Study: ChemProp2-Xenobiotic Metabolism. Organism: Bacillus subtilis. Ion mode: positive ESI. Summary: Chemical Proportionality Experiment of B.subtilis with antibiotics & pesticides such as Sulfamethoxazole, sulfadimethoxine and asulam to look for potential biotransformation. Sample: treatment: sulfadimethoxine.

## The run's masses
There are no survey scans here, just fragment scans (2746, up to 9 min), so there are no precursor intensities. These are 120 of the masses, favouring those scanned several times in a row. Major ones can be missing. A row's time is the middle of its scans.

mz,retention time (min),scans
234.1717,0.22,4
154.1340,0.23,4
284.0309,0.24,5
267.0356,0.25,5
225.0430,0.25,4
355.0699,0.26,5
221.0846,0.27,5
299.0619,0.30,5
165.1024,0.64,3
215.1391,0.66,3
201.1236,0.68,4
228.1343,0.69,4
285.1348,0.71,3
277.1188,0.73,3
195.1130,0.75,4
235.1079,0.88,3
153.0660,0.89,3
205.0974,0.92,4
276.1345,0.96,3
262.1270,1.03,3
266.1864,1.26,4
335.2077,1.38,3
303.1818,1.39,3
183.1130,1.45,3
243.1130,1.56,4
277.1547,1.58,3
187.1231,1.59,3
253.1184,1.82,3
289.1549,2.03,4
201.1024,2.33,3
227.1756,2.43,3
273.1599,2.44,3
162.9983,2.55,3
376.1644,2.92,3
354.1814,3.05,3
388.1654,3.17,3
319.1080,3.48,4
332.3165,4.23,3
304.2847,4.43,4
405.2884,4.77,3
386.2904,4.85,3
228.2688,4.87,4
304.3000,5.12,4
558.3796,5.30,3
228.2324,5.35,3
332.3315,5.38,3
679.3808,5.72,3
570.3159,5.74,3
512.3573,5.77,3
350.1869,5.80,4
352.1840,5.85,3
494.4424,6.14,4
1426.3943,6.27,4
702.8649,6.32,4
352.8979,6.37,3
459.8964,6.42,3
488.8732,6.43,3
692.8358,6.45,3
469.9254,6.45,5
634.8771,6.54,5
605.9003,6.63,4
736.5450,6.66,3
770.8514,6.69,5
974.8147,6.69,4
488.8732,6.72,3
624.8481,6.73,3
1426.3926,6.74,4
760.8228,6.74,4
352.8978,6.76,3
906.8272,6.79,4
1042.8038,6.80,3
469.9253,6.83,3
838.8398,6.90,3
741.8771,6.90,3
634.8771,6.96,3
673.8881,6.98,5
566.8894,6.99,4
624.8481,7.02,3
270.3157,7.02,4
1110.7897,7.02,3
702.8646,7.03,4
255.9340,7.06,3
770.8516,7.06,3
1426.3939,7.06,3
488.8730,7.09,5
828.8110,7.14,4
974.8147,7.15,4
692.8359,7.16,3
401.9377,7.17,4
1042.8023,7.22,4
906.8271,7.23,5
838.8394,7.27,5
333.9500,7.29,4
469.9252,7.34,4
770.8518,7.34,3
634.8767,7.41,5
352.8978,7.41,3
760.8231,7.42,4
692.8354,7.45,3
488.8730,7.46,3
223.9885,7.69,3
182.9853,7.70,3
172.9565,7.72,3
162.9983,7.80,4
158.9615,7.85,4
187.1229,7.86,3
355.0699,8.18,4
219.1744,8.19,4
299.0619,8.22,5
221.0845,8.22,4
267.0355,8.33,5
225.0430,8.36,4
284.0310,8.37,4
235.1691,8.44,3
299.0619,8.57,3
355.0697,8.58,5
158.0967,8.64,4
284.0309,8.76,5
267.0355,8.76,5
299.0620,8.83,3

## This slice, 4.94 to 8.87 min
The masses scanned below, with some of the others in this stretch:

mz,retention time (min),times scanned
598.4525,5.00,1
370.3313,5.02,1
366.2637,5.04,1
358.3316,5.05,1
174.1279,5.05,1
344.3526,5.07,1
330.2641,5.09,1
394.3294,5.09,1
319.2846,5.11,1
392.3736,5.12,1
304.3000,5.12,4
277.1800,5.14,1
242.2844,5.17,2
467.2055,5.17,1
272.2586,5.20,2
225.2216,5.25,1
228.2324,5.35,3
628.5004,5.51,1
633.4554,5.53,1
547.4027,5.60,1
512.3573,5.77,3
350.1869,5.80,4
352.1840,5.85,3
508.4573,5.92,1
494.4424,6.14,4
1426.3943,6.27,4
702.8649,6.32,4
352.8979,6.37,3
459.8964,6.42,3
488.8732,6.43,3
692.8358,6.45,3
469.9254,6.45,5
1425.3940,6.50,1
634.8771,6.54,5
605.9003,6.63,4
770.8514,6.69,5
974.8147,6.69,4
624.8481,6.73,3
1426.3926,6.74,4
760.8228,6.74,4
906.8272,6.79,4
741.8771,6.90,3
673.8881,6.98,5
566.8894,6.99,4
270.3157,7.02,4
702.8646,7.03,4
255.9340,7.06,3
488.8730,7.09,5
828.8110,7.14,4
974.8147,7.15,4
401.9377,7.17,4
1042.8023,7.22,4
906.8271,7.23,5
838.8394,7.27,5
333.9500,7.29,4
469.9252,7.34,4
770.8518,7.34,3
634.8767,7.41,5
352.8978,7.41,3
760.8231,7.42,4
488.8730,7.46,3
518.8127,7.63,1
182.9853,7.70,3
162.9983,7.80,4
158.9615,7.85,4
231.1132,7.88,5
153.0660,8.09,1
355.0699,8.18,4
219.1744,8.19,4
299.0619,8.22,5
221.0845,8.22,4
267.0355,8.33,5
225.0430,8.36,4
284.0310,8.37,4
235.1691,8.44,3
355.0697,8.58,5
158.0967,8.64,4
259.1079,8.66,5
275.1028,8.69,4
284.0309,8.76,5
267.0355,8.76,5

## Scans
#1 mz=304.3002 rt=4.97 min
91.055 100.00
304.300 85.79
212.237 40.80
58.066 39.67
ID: [M]+ of C21H38N: Benzododecinium, CCCCCCCCCCCC[N+](C)(C)Cc1ccccc1, or an isomer much like it. Confidence 0.97. Likely class: Benzene and substituted derivatives.
Peak formulas, by exact mass: 58.066: C3H8N+ | 91.055: C7H7+ | 212.237: C14H30N+ loss of C7H8 | 304.300: C21H38N+ (precursor)

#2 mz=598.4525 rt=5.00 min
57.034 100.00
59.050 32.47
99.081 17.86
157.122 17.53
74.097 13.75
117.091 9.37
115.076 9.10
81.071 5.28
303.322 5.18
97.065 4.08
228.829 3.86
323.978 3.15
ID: Likely formula C30H60O10 ([M+NH4]+, ion C30H64NO10+). Confidence 0.94. Likely class: Organooxygen compounds.
Peak formulas, by exact mass: 57.034: C3H5O+ | 59.050: C3H7O+ | 81.071: C6H9+ | 97.065: C6H9O+ | 99.081: C6H11O+ | 115.076: C6H11O2+ | 117.091: C6H13O2+ | 157.122: C9H17O2+
Chance of each structure for C30H60O10 [M+NH4]+: C=CCOCC(C)OCC(C)OCC(C)OCC(C)OCC(C)OCC(C)OCC(C)OCC(C)OCC(C)O (in silico) 0.18 | C=CCOC(C)COC(C)COC(C)COC(C)COC(C)COC(C)COC(C)COC(C)COC(C)CO (in silico) 0.05 | none of these 0.77

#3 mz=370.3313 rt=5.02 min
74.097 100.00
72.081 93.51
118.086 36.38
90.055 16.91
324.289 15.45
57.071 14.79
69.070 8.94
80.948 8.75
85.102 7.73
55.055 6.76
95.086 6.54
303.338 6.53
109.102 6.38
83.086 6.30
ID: Likely formula C22H43NO3 ([M+H]+, ion C22H44NO3+). Confidence 0.99. Likely class: Carboxylic acids and derivatives.
Peak formulas, by exact mass: 55.055: C4H7+ | 57.071: C4H9+ | 69.070: C5H9+ | 72.081: C4H10N+ | 74.097: C4H12N+ | 83.086: C6H11+ | 85.102: C6H13+ | 90.055: C3H8NO2+ | 95.086: C7H11+ | 109.102: C8H13+ | 118.086: C5H12NO2+

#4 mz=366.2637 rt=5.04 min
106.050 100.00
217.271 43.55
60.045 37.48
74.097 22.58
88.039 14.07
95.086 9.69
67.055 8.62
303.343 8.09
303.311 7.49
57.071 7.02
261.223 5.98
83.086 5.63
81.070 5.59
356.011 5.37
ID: Likely formula C21H35NO4 ([M+H]+, ion C21H36NO4+). Confidence 0.93. Likely class: Carboxylic acids and derivatives.
Peak formulas, by exact mass: 57.071: C4H9+ | 60.045: C2H6NO+ | 67.055: C5H7+ | 74.097: C4H12N+ | 81.070: C6H9+ | 83.086: C6H11+ | 88.039: C3H6NO2+ | 95.086: C7H11+ | 106.050: C3H8NO3+

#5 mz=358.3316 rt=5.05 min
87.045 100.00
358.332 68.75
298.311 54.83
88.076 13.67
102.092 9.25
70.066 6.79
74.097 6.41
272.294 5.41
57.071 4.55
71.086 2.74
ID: Tentative composition C21H44NO3+. Confidence 0.52.
Peak formulas, by exact mass: 57.071: C4H9+ | 70.066: C4H8N+ | 74.097: C4H12N+ | 87.045: C4H7O2+ | 88.076: C4H10NO+ | 102.092: C5H12NO+ | 298.311: C19H40NO+ loss of C2H4O2 | 358.332: C21H44NO3+ (precursor)
Chance of each structure for C21H43NO3 [M+H]+: CCCCCCCCCCCCCCCN(CCO)CCOC(C)=O (in silico) 0.10 | none of these 0.90

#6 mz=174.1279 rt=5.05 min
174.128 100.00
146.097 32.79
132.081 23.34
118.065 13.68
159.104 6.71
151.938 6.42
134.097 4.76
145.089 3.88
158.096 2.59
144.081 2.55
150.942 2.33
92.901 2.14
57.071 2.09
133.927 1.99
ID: The ion is C12H16N+. Confidence 1.00.
Peak formulas, by exact mass: 57.071: C4H9+ | 118.065: C8H8N+ loss of C4H8 | 132.081: C9H10N+ loss of C3H6 | 134.097: C9H12N+ loss of C3H4 | 144.081: C10H10N+ loss of C2H6 | 145.089: C10H11N+• | 146.097: C10H12N+ loss of C2H4 | 158.096: C11H12N+ loss of CH4 | 159.104: C11H13N+• | 174.128: C12H16N+ (precursor)

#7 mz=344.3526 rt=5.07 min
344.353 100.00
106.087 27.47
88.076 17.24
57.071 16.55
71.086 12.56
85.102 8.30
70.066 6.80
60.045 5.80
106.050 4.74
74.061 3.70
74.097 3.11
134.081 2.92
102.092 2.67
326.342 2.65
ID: The ion is C21H46NO2+. Confidence 1.00.
Peak formulas, by exact mass: 57.071: C4H9+ | 71.086: C5H11+ | 85.102: C6H13+ | 326.342: C21H44NO+ loss of H2O | 344.353: C21H46NO2+ (precursor)

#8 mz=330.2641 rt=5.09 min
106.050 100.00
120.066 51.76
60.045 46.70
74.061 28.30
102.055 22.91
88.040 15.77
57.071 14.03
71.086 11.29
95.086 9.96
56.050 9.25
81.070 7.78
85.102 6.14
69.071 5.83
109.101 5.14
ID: Likely formula C18H35NO4 ([M+H]+, ion C18H36NO4+). Confidence 0.99. Likely class: Carboxylic acids and derivatives.
Peak formulas, by exact mass: 56.050: C3H6N+ | 57.071: C4H9+ | 60.045: C2H6NO+ | 69.071: C5H9+ | 71.086: C5H11+ | 74.061: C3H8NO+ | 81.070: C6H9+ | 85.102: C6H13+ | 88.040: C3H6NO2+ | 95.086: C7H11+ | 102.055: C4H8NO2+ | 106.050: C3H8NO3+ | 109.101: C8H13+ | 120.066: C4H10NO3+

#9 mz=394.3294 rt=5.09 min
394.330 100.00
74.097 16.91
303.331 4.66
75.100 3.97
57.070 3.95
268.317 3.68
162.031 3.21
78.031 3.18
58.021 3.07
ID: The ion is C22H45NNaO3+. Another ion of the same compound would help confirm this. Confidence 0.97.
Peak formulas, by exact mass: 57.070: C4H9+ | 74.097: C4H12N+ | 78.031: C3H5NNa+ | 394.330: C22H45NNaO3+ (precursor)

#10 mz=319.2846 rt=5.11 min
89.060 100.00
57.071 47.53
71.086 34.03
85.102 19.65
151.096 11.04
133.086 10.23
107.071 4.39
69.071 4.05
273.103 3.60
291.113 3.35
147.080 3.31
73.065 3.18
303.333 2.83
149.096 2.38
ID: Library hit: Triethylene Glycol Monododecyl Ether; C18H38O4; [M+H]+; O(CCO)CCOCCOCCCCCCCCCCCC. The spectrum does not place double bonds or branches.
Peak formulas, by exact mass: 57.071: C4H9+ | 71.086: C5H11+ | 73.065: C4H9O+ | 85.102: C6H13+ | 107.071: C4H11O3+ | 151.096: C6H15O4+

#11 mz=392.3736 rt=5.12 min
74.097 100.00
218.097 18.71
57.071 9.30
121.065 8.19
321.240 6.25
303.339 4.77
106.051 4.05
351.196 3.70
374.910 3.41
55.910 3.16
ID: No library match. No confident formula. Fragments with one fitting formula: 121.065 C8H9O+, 74.097 C4H12N+.

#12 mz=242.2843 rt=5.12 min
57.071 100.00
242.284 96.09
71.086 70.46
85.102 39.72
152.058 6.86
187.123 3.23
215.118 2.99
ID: The ion is C16H36N+. Confidence 1.00. Likely class: Organonitrogen compounds.
Peak formulas, by exact mass: 57.071: C4H9+ | 71.086: C5H11+ | 85.102: C6H13+ | 242.284: C16H36N+ (precursor)

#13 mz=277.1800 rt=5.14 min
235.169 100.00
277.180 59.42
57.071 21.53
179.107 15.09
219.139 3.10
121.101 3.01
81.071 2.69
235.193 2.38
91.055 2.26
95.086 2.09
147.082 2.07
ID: The ion is C17H25O3+. Possibly formed in the source. Confidence 0.99.
Peak formulas, by exact mass: 57.071: C4H9+ | 179.107: C11H15O2+ loss of C6H10O | 235.169: C15H23O2+ loss of C2H2O | 277.180: C17H25O3+ (precursor)

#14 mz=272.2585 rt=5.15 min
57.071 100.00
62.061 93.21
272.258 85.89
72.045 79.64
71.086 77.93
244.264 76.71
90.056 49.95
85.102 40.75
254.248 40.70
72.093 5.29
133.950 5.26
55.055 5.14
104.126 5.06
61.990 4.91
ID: Fragments are those of a N-acylethanolamine. Mass fits NAE 14:0, C16H33NO2, as [M+H]+. The spectrum gives chain length, not branching or attachment site.
Peak formulas, by exact mass: 55.055: C4H7+ | 57.071: C4H9+ | 62.061: C2H8NO+ | 71.086: C5H11+ | 72.045: C3H6NO+ | 85.102: C6H13+ | 90.056: C3H8NO2+ | 244.264: C15H34NO+ loss of CO | 254.248: C16H32NO+ loss of H2O | 272.258: C16H34NO2+ (precursor)

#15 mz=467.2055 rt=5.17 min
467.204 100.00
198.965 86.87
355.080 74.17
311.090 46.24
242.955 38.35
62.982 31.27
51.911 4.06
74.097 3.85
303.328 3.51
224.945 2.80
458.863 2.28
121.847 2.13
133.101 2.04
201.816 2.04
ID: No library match. Candidate ion formulas, none certain: C20H36O10P+, score 0.10.

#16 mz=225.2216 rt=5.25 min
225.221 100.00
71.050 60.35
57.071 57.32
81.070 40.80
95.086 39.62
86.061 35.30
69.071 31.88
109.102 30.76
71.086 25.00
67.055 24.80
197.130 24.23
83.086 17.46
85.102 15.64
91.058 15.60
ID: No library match. No confident formula. Fragments with one fitting formula: 109.102 C8H13+, 95.086 C7H11+, 85.102 C6H13+, 83.086 C6H11+, 81.070 C6H9+, 71.050 C4H7O+.

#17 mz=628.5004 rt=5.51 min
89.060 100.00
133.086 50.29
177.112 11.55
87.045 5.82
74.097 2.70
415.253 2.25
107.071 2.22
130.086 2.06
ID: [M+NH4]+ of C32H66O10; a weak lead is CCCCCCCCCCCCCCOCCOCCOCCOCCOCCOCCOCCOCCOCCO or something close to it. Confidence 0.66. Likely class: Organooxygen compounds.
Peak formulas, by exact mass: 87.045: C4H7O2+ | 89.060: C4H9O2+ | 133.086: C6H13O3+ | 177.112: C8H17O4+

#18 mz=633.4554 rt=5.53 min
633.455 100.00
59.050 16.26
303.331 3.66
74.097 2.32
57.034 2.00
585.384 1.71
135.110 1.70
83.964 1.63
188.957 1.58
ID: Comes out with scan 17, and together they fit one molecule, C32H66O10, as [M+NH4]+ there and [M+Na]+ here. So this ion is probably C32H66NaO10+.
Peak formulas, by exact mass: 57.034: C3H5O+ | 59.050: C3H7O+ | 633.455: C32H66NaO10+ (precursor)

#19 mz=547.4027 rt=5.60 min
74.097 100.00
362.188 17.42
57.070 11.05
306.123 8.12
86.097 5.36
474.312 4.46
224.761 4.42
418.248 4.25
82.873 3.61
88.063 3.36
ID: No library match. No confident formula. Fragments with one fitting formula: 86.097 C5H12N+, 57.070 C4H9+.

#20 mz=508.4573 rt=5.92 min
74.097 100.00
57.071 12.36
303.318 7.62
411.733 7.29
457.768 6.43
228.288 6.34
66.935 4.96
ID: The ion is C28H62NO6+. A better scan would help confirm this. Confidence 0.94.
Peak formulas, by exact mass: 57.071: C4H9+

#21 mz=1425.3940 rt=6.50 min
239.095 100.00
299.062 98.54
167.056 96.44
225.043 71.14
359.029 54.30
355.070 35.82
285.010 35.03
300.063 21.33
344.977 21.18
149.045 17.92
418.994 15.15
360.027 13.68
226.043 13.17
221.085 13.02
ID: Reads as siloxane background ion. Confidence 0.95.

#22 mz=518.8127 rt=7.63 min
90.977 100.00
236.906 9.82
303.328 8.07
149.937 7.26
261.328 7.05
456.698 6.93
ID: Reads as inorganic or metal-containing ion. Confidence 0.65.

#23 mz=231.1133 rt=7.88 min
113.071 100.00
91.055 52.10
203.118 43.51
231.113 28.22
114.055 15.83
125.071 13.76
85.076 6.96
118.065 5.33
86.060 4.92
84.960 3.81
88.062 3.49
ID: Likely formula C13H14N2O2 ([M+H]+, ion C13H15N2O2+). Confidence 0.71.
Peak formulas, by exact mass: 85.076: C4H9N2+ | 86.060: C4H8NO+ | 91.055: C7H7+ | 113.071: C5H9N2O+ | 114.055: C5H8NO2+ | 118.065: C8H8N+ | 125.071: C6H9N2O+ | 203.118: C12H15N2O+ loss of CO | 231.113: C13H15N2O2+ (precursor)

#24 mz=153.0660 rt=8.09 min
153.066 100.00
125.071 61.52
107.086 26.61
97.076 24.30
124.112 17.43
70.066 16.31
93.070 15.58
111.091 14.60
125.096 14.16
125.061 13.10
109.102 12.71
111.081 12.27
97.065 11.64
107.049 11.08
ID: The ion is C7H9N2O2+.

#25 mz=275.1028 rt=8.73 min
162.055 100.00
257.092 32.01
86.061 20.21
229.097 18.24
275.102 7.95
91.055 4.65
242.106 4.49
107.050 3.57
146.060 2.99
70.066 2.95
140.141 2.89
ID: Likely formula C14H14N2O4 ([M+H]+, ion C14H15N2O4+). Confidence 0.96.
Peak formulas, by exact mass: 86.061: C4H8NO+ | 91.055: C7H7+ | 162.055: C9H8NO2+ | 229.097: C13H13N2O2+ loss of CH2O2 | 257.092: C14H13N2O3+ loss of H2O | 275.102: C14H15N2O4+ (precursor)
Chance of each structure for C14H14N2O4 [M+H]+: 4-[(4-oxo-1H-quinoline-2-carbonyl)amino]butanoic acid, O=C(O)CCCNC(=O)c1cc(=O)c2ccccc2[nH]1 0.13 | O=C1NC(=Cc2ccc(O)cc2)C(=O)N2CC(O)CC12 (in silico) 0.04 | none of these 0.83

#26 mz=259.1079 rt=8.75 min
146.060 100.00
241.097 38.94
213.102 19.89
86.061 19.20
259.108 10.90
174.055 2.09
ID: The ion is C14H15N2O3+. Confidence 1.00.
Peak formulas, by exact mass: 86.061: C4H8NO+ | 146.060: C9H8NO+ | 213.102: C13H13N2O+ loss of CH2O2 | 241.097: C14H13N2O2+ loss of H2O | 259.108: C14H15N2O3+ (precursor)
Chance of each structure for C14H14N2O3 [M+H]+: O=C1C(=Cc2ccccc2)NC(=O)C2(O)CCCN12 0.15 | O=C1CCCN1C(=O)Cc1c[nH]c2ccc(O)cc12 (in silico) 0.05 | none of these 0.80

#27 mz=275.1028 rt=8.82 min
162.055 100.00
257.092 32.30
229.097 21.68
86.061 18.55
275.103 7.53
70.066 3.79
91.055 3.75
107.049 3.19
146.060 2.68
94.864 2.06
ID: Likely formula C14H14N2O4 ([M+H]+, ion C14H15N2O4+). Confidence 0.96.
Peak formulas, by exact mass: 86.061: C4H8NO+ | 162.055: C9H8NO2+ | 229.097: C13H13N2O2+ loss of CH2O2 | 257.092: C14H13N2O3+ loss of H2O | 275.103: C14H15N2O4+ (precursor)
Chance of each structure for C14H14N2O4 [M+H]+: 4-[(4-oxo-1H-quinoline-2-carbonyl)amino]butanoic acid, O=C(O)CCCNC(=O)c1cc(=O)c2ccccc2[nH]1 0.13 | O=C1NC(=Cc2ccc(O)cc2)C(=O)N2CC(O)CC12 (in silico) 0.04 | none of these 0.83

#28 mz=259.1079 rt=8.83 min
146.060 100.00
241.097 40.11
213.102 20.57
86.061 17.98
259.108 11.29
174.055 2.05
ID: The ion is C14H15N2O3+. Confidence 1.00.
Peak formulas, by exact mass: 86.061: C4H8NO+ | 146.060: C9H8NO+ | 213.102: C13H13N2O+ loss of CH2O2 | 241.097: C14H13N2O2+ loss of H2O | 259.108: C14H15N2O3+ (precursor)
Chance of each structure for C14H14N2O3 [M+H]+: O=C1C(=Cc2ccccc2)NC(=O)C2(O)CCCN12 0.15 | O=C1CCCN1C(=O)Cc1c[nH]c2ccc(O)cc12 (in silico) 0.05 | none of these 0.80

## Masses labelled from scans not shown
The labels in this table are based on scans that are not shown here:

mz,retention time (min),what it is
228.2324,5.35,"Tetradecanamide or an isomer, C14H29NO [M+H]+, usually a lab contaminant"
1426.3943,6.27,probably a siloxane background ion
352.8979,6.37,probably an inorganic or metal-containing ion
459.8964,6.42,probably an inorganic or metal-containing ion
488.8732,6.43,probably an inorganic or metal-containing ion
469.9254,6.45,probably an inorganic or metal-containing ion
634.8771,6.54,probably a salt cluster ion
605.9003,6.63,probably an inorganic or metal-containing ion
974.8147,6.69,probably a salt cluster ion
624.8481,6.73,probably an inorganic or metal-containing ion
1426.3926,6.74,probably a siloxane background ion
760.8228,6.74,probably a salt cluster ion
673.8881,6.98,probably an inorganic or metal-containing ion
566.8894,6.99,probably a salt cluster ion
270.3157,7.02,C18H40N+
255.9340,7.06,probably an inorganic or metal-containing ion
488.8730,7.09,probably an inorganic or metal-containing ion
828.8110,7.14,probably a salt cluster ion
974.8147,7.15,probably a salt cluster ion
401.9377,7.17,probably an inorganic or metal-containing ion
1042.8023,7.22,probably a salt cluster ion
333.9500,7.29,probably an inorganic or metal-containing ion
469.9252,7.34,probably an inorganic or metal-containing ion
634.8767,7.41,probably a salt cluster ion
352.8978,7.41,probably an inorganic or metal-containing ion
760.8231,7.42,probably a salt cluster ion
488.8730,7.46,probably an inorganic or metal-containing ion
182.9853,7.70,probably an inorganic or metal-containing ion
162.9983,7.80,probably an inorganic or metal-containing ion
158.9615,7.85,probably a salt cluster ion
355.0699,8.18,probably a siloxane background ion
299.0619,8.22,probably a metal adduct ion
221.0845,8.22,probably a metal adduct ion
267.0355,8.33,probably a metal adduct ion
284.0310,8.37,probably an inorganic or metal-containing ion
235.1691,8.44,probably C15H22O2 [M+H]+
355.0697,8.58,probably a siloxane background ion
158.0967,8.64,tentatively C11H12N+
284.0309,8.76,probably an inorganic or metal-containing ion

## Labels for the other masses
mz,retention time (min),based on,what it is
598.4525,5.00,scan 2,probably C30H60O10 [M+NH4]+
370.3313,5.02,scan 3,probably C22H43NO3 [M+H]+
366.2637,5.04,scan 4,probably C21H35NO4 [M+H]+
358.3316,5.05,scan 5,tentatively C21H44NO3+
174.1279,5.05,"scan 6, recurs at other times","C12H16N+ (perhaps background, or a peak's tail)"
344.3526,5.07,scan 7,C21H46NO2+
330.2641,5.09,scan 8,probably C18H35NO4 [M+H]+
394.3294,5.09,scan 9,probably C22H45NNaO3+
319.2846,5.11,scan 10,"putatively Triethylene Glycol Monododecyl Ether or an isomer, C18H38O4 [M+H]+, usually a lab contaminant"
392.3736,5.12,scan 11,unknown
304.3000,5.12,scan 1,"Benzododecinium or an isomer, C21H38N [M]+, usually a lab contaminant"
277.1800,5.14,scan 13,C17H25O3+
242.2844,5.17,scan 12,C16H36N+
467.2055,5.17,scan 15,unknown
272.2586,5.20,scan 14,"NAE 14:0, C16H33NO2 [M+H]+"
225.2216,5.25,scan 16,unknown
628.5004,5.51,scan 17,"tentatively CCCCCCCCCCCCCCOCCOCCOCCOCCOCCOCCOCCOCCOCCO or an isomer, C32H66O10 [M+NH4]+, usually a lab contaminant"
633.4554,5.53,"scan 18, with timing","probably [M+Na]+ of the molecule that gives 628.5004 (tentatively CCCCCCCCCCCCCCOCCOCCOCCOCCOCCOCCOCCOCCOCCO or an isomer), usually a lab contaminant"
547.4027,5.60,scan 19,unknown
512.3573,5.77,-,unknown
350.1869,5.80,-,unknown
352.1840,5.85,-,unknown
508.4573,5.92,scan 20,probably C28H62NO6+
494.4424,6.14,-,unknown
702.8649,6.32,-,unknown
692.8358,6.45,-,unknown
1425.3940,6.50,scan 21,probably a siloxane background ion
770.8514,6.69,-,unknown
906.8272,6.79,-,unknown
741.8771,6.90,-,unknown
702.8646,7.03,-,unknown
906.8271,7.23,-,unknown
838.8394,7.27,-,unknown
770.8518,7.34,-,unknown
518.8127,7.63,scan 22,probably an inorganic or metal-containing ion
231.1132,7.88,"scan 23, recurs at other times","probably C13H14N2O2 [M+H]+ (perhaps background, or a peak's tail)"
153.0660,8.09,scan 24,probably C7H9N2O2+
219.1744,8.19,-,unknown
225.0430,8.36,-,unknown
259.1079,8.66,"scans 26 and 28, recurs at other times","C14H15N2O3+ (perhaps background, or a peak's tail)"
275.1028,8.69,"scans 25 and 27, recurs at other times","probably C14H14N2O4 [M+H]+ (perhaps background, or a peak's tail)"
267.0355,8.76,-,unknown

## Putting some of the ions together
- At 5.51 min, 2 masses probably come from one molecule, tentatively CCCCCCCCCCCCCCOCCOCCOCCOCCOCCOCCOCCOCCOCCO or an isomer (C32H66O10), usually a lab contaminant: 628.5004 [M+NH4]+ and 633.4554 [M+Na]+.